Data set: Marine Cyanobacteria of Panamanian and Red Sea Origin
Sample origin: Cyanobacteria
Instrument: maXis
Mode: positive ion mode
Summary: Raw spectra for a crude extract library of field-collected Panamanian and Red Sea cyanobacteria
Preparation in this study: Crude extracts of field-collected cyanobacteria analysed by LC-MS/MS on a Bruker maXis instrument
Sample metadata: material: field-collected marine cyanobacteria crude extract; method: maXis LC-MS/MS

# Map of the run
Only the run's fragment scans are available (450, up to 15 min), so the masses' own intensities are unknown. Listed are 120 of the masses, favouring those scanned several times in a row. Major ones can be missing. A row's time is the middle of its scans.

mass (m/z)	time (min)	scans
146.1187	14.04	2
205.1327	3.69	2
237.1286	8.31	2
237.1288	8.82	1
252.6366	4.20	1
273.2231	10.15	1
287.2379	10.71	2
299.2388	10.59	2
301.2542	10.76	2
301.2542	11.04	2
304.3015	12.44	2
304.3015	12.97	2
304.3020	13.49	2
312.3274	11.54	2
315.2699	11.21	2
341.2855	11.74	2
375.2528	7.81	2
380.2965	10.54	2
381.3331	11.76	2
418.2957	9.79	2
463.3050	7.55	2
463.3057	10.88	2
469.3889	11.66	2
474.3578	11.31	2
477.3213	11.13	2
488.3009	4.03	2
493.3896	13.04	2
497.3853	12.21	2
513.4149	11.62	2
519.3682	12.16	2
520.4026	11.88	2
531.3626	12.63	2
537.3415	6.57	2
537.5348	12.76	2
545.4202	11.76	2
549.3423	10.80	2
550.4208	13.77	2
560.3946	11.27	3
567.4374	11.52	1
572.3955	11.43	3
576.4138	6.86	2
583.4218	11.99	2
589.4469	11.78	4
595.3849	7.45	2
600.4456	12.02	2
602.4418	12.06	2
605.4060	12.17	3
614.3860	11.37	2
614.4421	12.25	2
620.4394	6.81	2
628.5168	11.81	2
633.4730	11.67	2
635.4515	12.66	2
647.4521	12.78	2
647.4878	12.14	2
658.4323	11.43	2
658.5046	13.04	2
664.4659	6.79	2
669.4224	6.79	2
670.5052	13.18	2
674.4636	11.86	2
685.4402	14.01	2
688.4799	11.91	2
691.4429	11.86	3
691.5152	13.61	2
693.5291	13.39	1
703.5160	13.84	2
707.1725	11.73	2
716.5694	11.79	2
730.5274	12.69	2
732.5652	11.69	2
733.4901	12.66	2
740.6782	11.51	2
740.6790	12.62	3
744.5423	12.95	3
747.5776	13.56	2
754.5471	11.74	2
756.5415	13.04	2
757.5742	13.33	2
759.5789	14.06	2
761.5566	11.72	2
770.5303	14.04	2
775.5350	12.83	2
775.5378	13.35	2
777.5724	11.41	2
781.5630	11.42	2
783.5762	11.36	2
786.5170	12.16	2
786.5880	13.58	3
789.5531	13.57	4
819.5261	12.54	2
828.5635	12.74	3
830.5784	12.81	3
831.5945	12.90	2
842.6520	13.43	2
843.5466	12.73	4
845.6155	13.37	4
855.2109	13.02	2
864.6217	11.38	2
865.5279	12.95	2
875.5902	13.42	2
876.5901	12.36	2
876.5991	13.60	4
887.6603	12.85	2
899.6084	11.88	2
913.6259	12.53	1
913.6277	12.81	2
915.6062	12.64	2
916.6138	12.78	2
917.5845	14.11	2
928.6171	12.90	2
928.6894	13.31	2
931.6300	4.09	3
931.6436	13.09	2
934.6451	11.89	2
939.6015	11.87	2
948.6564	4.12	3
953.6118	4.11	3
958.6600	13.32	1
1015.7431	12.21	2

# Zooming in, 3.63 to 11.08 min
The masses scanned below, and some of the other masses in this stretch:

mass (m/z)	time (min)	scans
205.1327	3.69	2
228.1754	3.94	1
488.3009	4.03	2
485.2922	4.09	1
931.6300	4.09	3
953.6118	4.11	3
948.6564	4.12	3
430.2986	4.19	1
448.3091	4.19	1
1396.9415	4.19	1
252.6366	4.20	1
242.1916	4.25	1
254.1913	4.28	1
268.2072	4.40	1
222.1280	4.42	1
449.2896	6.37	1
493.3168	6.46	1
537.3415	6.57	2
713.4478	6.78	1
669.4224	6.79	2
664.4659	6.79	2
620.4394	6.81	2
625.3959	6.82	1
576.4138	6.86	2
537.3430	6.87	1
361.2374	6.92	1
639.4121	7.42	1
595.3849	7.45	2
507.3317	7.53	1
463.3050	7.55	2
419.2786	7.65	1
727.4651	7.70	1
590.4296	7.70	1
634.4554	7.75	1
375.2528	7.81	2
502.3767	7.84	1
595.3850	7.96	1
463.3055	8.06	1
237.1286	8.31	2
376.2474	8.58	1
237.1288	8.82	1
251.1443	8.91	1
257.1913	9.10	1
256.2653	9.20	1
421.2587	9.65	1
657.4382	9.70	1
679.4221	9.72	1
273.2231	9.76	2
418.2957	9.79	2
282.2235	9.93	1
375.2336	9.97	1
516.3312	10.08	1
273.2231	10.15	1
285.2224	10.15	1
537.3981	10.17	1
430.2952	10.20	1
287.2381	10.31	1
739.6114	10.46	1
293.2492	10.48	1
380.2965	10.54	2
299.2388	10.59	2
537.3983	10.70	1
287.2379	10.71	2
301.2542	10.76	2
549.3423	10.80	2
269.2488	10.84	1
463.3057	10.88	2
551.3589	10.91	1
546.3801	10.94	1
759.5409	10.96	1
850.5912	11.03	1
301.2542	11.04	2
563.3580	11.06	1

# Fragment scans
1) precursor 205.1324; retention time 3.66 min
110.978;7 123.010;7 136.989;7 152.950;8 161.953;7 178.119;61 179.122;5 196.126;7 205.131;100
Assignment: Tentative composition C10H18N2NaO+. A better scan would help confirm this. Estimated probability 0.89.
Peak assignments: 178.119 C9H17NNaO+ (loss of HCN); 205.131 C10H18N2NaO+ (precursor)

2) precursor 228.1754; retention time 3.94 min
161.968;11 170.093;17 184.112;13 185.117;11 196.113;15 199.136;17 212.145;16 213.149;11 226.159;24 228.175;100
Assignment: Tentative composition C16H22N+.

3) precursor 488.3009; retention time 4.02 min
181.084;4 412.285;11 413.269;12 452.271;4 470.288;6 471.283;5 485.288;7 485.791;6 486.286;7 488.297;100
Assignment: Tentatively glycocholic acid, CC(CCC(=O)NCC(=O)O)C1CCC2C3C(O)CC4CC(O)CCC4(C)C3CC(O)C12C or a related isomer (C26H43NO6, [M+Na]+). A better scan would help confirm this. Estimated probability 0.54.
Peak assignments: 470.288 C26H41NNaO5+ (loss of H2O); 488.297 C26H43NNaO6+ (precursor)

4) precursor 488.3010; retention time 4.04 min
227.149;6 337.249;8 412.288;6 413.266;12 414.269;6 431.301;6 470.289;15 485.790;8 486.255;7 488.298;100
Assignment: Tentatively glycocholic acid, CC(CCC(=O)NCC(=O)O)C1CCC2C3C(O)CC4CC(O)CCC4(C)C3CC(O)C12C or a related isomer (C26H43NO6, [M+Na]+). Estimated probability 0.58. Class: Steroids and steroid derivatives.
Peak assignments: 412.288 C26H38NO3+; 413.266 C24H38NaO4+ (loss of C2H5NO2); 470.289 C26H41NNaO5+ (loss of H2O); 488.298 C26H43NNaO6+ (precursor)

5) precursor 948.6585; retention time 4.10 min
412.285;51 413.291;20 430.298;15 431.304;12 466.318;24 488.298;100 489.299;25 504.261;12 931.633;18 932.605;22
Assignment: Tentative composition C52H90N3O12+. Another ion of the same compound would help confirm this. Estimated probability 0.64.
Peak assignments: 430.298 C26H40NO4+; 931.633 C52H87N2O12+ (loss of NH3)

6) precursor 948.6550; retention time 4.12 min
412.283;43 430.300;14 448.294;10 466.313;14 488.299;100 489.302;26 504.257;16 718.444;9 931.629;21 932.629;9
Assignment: Tentative composition C52H90N3O12+. Another ion of the same compound would help confirm this. Estimated probability 0.51.
Peak assignments: 931.629 C52H87N2O12+ (loss of NH3); 932.629 C51H86N3O12+ (loss of CH4)

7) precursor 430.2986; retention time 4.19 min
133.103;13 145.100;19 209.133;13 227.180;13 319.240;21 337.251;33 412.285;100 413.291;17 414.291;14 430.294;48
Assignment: [M+H-2H2O]+ of C26H43NO6, probably glycocholic acid, CC(CCC(=O)NCC(=O)O)C1CCC2C3C(O)CC4CC(O)CCC4(C)C3CC(O)C12C. Estimated probability 0.72.
Peak assignments: 133.103 C10H13+; 145.100 C11H13+; 209.133 C16H17+; 227.180 C17H23+; 319.240 C24H31+; 337.251 C24H33O+ (loss of C2H7NO3); 412.285 C26H38NO3+ (loss of H2O); 430.294 C26H40NO4+ (precursor)
Candidates for C26H43NO6 [M+H-2H2O]+, with the chance of each: glycocholic acid, CC(CCC(=O)NCC(=O)O)C1CCC2C3C(O)CC4CC(O)CCC4(C)C3CC(O)C12C: 72%; CC(CCC(=O)NCC(=O)O)C1CCC2C3(O)CCC4CC(O)CCC4(C)C3CC(O)C12C: 3%; something else: 25%

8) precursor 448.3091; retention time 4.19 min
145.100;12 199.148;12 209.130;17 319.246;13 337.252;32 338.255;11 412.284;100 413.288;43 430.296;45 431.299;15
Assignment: Appears at about the same time as scan 7, and the two masses fit one molecule, C26H43NO6, as [M+H-2H2O]+ there and [M+H-H2O]+ here. So this ion is probably C26H42NO5+.
Peak assignments: 145.100 C11H13+; 199.148 C15H19+; 319.246 C17H35O5+; 337.252 C24H33O+; 412.284 C26H38NO3+ (loss of 2 H2O); 430.296 C26H40NO4+ (loss of H2O)

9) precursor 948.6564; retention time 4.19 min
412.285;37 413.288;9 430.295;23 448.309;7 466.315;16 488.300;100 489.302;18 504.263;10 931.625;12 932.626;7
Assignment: Comes out with scan 7, and together they fit one molecule, C26H43NO6, as [M+H-2H2O]+ there and [2M+NH4]+ here. Likely glycocholic acid, CC(CCC(=O)NCC(=O)O)C1CCC2C3C(O)CC4CC(O)CCC4(C)C3CC(O)C12C or a close isomer (C26H43NO6, [2M+NH4]+). Another ion of the same compound would help confirm this. Estimated probability 0.71.
Peak assignments: 448.309 C26H42NO5+; 931.625 C52H87N2O12+ (loss of NH3); 932.626 C51H86N3O12+ (loss of CH4)

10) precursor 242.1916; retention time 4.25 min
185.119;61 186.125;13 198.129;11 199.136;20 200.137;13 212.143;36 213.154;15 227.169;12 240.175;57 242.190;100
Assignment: Tentative composition C17H24N+.

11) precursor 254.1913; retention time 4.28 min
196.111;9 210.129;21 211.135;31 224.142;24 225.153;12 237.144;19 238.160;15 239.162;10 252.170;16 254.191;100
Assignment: Tentative composition C18H24N+. Estimated probability 0.66.
Peak assignments: 196.111 C14H14N+ (loss of C4H10); 210.129 C15H16N+ (loss of C3H8); 224.142 C16H18N+ (loss of C2H6); 238.160 C17H20N+ (loss of CH4); 254.191 C18H24N+ (precursor)

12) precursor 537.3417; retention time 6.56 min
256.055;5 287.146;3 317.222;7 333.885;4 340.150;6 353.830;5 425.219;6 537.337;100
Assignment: Tentative composition C28H50NaO8+. A better scan would help confirm this. Estimated probability 0.69.
Peak assignments: 425.219 C20H34NaO8+; 537.337 C28H50NaO8+ (precursor)

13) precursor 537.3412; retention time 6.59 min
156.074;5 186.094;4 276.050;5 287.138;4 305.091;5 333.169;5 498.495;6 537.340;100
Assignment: Tentative composition C28H50NaO8+. A better scan would help confirm this.

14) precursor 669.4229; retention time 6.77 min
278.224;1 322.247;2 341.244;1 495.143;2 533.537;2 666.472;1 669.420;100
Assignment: The ion is C34H62NaO11+. Another ion of the same compound would help confirm this.

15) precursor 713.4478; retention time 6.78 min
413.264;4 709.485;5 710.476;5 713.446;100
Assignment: The ion is C36H66NaO12+. Another ion of the same compound would help confirm this.

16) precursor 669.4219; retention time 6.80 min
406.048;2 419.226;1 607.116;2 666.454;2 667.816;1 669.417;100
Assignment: The ion is C34H62NaO11+. Another ion of the same compound would help confirm this.

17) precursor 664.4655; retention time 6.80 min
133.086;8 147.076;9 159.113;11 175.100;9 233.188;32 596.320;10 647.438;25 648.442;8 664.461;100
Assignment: Tentative composition C34H66NO11+. Estimated probability 0.63.
Peak assignments: 133.086 C6H13O3+; 233.188 C16H25O+; 647.438 C34H63O11+ (loss of NH3); 664.461 C34H66NO11+ (precursor)

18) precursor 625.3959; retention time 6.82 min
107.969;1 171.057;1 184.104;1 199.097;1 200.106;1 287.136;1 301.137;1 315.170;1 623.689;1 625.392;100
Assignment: [M+Na]+ of C32H58O10; best candidate, uncertain: Igepal CA, CC(C)(C)CC(C)(C)c1ccc(OCCOCCOCCOCCOCCOCCOCCOCCOCCO)cc1. Estimated probability 0.54. Class: Benzene and substituted derivatives. Another ion of the same compound would help confirm this.
Peak assignments: 199.097 C10H15O4+; 287.136 C10H23O9+; 625.392 C32H58NaO10+ (precursor)

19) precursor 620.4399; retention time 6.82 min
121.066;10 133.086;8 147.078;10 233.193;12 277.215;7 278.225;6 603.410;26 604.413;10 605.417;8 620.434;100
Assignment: Elutes with scan 18, and together they fit one molecule, C32H58O10, as [M+Na]+ there and [M+NH4]+ here. The ion is then C32H62NO10+.
Peak assignments: 121.066 C8H9O+; 133.086 C6H13O3+; 233.193 C16H25O+; 277.215 C18H29O2+; 603.410 C32H59O10+ (loss of NH3); 620.434 C32H62NO10+ (precursor)

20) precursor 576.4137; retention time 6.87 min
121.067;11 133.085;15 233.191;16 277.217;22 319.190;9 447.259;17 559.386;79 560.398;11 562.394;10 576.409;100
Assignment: [M+NH4]+ of C30H54O9, probably Anapoe-X-114, CC(C)(C)CC(C)(C)c1ccc(OCCOCCOCCOCCOCCOCCOCCOCCO)cc1. Estimated probability 0.70. Class: Benzene and substituted derivatives. A better scan would help confirm this.
Peak assignments: 133.085 C6H13O3+; 233.191 C16H25O+; 277.217 C18H29O2+; 447.259 C22H39O9+; 559.386 C30H55O9+ (loss of NH3); 562.394 C29H56NO9+ (loss of CH2); 576.409 C30H58NO9+ (precursor)
Candidates for C30H54O9 [M+NH4]+, with the chance of each: Anapoe-X-114, CC(C)(C)CC(C)(C)c1ccc(OCCOCCOCCOCCOCCOCCOCCOCCO)cc1: 70%; CCCCCCCCc1ccc(OCCOCCOCCOCCOCCOCCOCCOCCO)cc1: 3%; something else: 27%

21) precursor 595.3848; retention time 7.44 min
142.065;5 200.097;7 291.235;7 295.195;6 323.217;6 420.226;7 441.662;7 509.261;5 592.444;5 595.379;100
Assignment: Tentative composition C31H56NaO9+. Another ion of the same compound would help confirm this.

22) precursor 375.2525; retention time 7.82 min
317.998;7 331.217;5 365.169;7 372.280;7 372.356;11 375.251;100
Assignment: Tentative composition C21H36NaO4+. Another ion of the same compound would help confirm this.

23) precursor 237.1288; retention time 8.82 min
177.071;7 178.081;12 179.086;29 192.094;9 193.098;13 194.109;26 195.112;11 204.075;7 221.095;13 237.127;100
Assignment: Tentative composition C17H17O+. Estimated probability 0.61.
Peak assignments: 177.071 C14H9+ (loss of C3H8O); 179.086 C14H11+ (loss of C3H6O); 221.095 C16H13O+ (loss of CH4); 237.127 C17H17O+ (precursor)

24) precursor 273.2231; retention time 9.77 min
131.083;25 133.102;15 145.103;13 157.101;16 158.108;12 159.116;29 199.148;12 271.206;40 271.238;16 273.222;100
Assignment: Tentative composition C19H29O+.

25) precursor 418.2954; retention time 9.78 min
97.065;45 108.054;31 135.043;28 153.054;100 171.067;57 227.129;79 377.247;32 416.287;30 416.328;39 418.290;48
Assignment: Tentative composition C25H40NO4+. Estimated probability 0.65.
Peak assignments: 97.065 C6H9O+; 135.043 C8H7O2+; 153.054 C8H9O3+; 171.067 C8H11O4+; 227.129 C12H19O4+

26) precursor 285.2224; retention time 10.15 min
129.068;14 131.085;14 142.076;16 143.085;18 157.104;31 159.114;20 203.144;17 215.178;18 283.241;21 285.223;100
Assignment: Tentative composition C20H29O+.

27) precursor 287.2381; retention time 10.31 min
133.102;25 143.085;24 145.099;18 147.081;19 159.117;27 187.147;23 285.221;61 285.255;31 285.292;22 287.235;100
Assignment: The ion is C20H31O+.

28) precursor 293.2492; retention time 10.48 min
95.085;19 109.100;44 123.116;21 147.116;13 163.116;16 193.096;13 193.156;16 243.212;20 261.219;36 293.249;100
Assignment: Tentative composition C19H33O2+. Estimated probability 0.86.
Peak assignments: 95.085 C7H11+; 109.100 C8H13+; 123.116 C9H15+; 147.116 C11H15+; 243.212 C18H27+; 261.219 C18H29O+ (loss of CH4O); 293.249 C19H33O2+ (precursor)

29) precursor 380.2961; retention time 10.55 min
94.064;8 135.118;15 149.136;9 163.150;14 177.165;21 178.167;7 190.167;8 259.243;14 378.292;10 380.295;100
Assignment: Tentative composition C26H38NO+.

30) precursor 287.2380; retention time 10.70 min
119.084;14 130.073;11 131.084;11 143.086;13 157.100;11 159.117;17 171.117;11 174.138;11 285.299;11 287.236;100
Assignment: Tentative composition C20H31O+.

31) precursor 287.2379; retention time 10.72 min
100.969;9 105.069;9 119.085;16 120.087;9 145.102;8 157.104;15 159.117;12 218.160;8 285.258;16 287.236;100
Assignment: Tentative composition C20H31O+.

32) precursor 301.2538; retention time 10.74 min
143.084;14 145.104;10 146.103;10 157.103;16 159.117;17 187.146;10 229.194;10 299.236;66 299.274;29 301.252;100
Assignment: Tentative composition C21H33O+.

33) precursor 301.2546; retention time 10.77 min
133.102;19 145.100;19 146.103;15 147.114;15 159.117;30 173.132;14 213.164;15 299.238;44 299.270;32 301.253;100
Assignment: Tentative composition C21H33O+.

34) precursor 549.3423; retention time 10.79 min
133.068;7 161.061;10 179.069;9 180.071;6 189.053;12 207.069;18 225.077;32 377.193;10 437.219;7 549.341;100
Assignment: Tentative composition C29H50NaO8+. Estimated probability 0.63.
Peak assignments: 161.061 C10H9O2+; 225.077 C11H13O5+; 377.193 C19H30NaO6+; 437.219 C21H34NaO8+; 549.341 C29H50NaO8+ (precursor)

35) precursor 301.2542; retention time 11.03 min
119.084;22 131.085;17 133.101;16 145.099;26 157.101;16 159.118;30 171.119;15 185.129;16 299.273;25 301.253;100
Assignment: Tentative composition C21H33O+.

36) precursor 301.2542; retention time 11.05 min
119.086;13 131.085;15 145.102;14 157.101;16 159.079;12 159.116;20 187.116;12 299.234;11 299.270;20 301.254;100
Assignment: Tentative composition C21H33O+.

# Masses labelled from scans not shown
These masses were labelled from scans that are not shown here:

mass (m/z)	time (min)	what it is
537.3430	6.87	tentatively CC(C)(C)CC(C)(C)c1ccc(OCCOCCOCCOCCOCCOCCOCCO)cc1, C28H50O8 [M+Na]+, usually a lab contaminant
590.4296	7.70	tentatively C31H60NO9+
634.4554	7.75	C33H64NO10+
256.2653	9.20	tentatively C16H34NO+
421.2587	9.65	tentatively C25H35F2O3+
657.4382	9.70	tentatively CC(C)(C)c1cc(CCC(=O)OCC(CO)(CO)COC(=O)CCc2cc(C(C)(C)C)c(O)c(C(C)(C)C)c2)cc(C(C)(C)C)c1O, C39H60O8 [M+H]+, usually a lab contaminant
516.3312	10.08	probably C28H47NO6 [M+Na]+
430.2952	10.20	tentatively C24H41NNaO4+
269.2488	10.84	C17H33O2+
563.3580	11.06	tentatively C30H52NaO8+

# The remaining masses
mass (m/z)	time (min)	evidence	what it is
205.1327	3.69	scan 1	tentatively C10H18N2NaO+
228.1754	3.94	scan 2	tentatively C16H22N+
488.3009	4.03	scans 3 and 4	tentatively glycocholic acid or an isomer, C26H43NO6 [M+Na]+
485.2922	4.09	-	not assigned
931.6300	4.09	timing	probably [2M+H]+ of the molecule that gives 488.3009 (tentatively glycocholic acid or an isomer)
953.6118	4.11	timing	probably [2M+Na]+ of the molecule that gives 430.2986 (likely glycocholic acid)
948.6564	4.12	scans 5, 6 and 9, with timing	probably [2M+NH4]+ of the molecule that gives 430.2986 (likely glycocholic acid)
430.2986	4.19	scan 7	likely glycocholic acid, C26H43NO6 [M+H-2H2O]+
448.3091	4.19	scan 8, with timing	probably [M+H-H2O]+ of the molecule that gives 430.2986 (likely glycocholic acid)
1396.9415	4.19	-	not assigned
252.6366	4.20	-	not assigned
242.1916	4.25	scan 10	tentatively C17H24N+
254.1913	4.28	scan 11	tentatively C18H24N+
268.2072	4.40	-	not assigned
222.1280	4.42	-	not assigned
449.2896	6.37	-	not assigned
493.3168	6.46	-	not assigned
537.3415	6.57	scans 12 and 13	tentatively C28H50NaO8+
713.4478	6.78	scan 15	probably C36H66NaO12+
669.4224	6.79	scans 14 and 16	probably C34H62NaO11+
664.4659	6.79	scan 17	tentatively C34H66NO11+
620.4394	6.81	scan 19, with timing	probably [M+NH4]+ of the molecule that gives 625.3959 (tentatively Igepal CA), usually a lab contaminant
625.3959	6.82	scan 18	tentatively Igepal CA, C32H58O10 [M+Na]+, usually a lab contaminant
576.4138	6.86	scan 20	likely Anapoe-X-114, C30H54O9 [M+NH4]+, usually a lab contaminant
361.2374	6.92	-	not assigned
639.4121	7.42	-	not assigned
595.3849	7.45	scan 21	tentatively C31H56NaO9+
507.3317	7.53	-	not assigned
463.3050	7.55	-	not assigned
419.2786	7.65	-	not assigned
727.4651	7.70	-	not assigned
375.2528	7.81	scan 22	tentatively C21H36NaO4+
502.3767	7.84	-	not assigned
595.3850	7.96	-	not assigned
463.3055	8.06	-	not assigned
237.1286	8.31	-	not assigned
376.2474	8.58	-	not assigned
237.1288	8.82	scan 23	tentatively C17H17O+
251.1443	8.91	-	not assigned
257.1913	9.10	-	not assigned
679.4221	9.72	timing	probably [M+Na]+ of the molecule that gives 657.4382 (C39H60O8), usually a lab contaminant
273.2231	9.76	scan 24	tentatively C19H29O+
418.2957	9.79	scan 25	tentatively C25H40NO4+
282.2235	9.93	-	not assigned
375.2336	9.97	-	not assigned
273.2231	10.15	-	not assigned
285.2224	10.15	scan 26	tentatively C20H29O+
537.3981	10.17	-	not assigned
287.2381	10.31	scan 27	probably C20H31O+
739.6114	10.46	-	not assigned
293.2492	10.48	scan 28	tentatively C19H33O2+
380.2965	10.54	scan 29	tentatively C26H38NO+
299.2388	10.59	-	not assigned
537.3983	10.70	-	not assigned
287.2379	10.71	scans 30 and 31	tentatively C20H31O+
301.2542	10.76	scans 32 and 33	tentatively C21H33O+
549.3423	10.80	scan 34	tentatively C29H50NaO8+
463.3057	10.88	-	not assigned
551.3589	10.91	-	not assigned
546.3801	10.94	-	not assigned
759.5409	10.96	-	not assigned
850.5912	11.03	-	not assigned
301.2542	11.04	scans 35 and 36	tentatively C21H33O+

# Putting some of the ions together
- At 4.03 min, 2 masses probably come from one molecule, tentatively glycocholic acid or an isomer (C26H43NO6): 488.3009 [M+Na]+ and 931.6300 [2M+H]+.
- At 4.19 min, 4 masses probably come from one molecule, likely glycocholic acid (C26H43NO6): 430.2986 [M+H-2H2O]+, 448.3091 [M+H-H2O]+, 953.6118 [2M+Na]+ and 948.6564 [2M+NH4]+.
- At 6.82 min, 2 masses probably come from one molecule, tentatively Igepal CA (C32H58O10), usually a lab contaminant: 625.3959 [M+Na]+ and 620.4394 [M+NH4]+.
- At 9.70 min, 2 masses probably come from one molecule, tentatively CC(C)(C)c1cc(CCC(=O)OCC(CO)(CO)COC(=O)CCc2cc(C(C)(C)C)c(O)c(C(C)(C)C)c2)cc(C(C)(C)C)c1O (C39H60O8), usually a lab contaminant: 657.4382 [M+H]+ and 679.4221 [M+Na]+.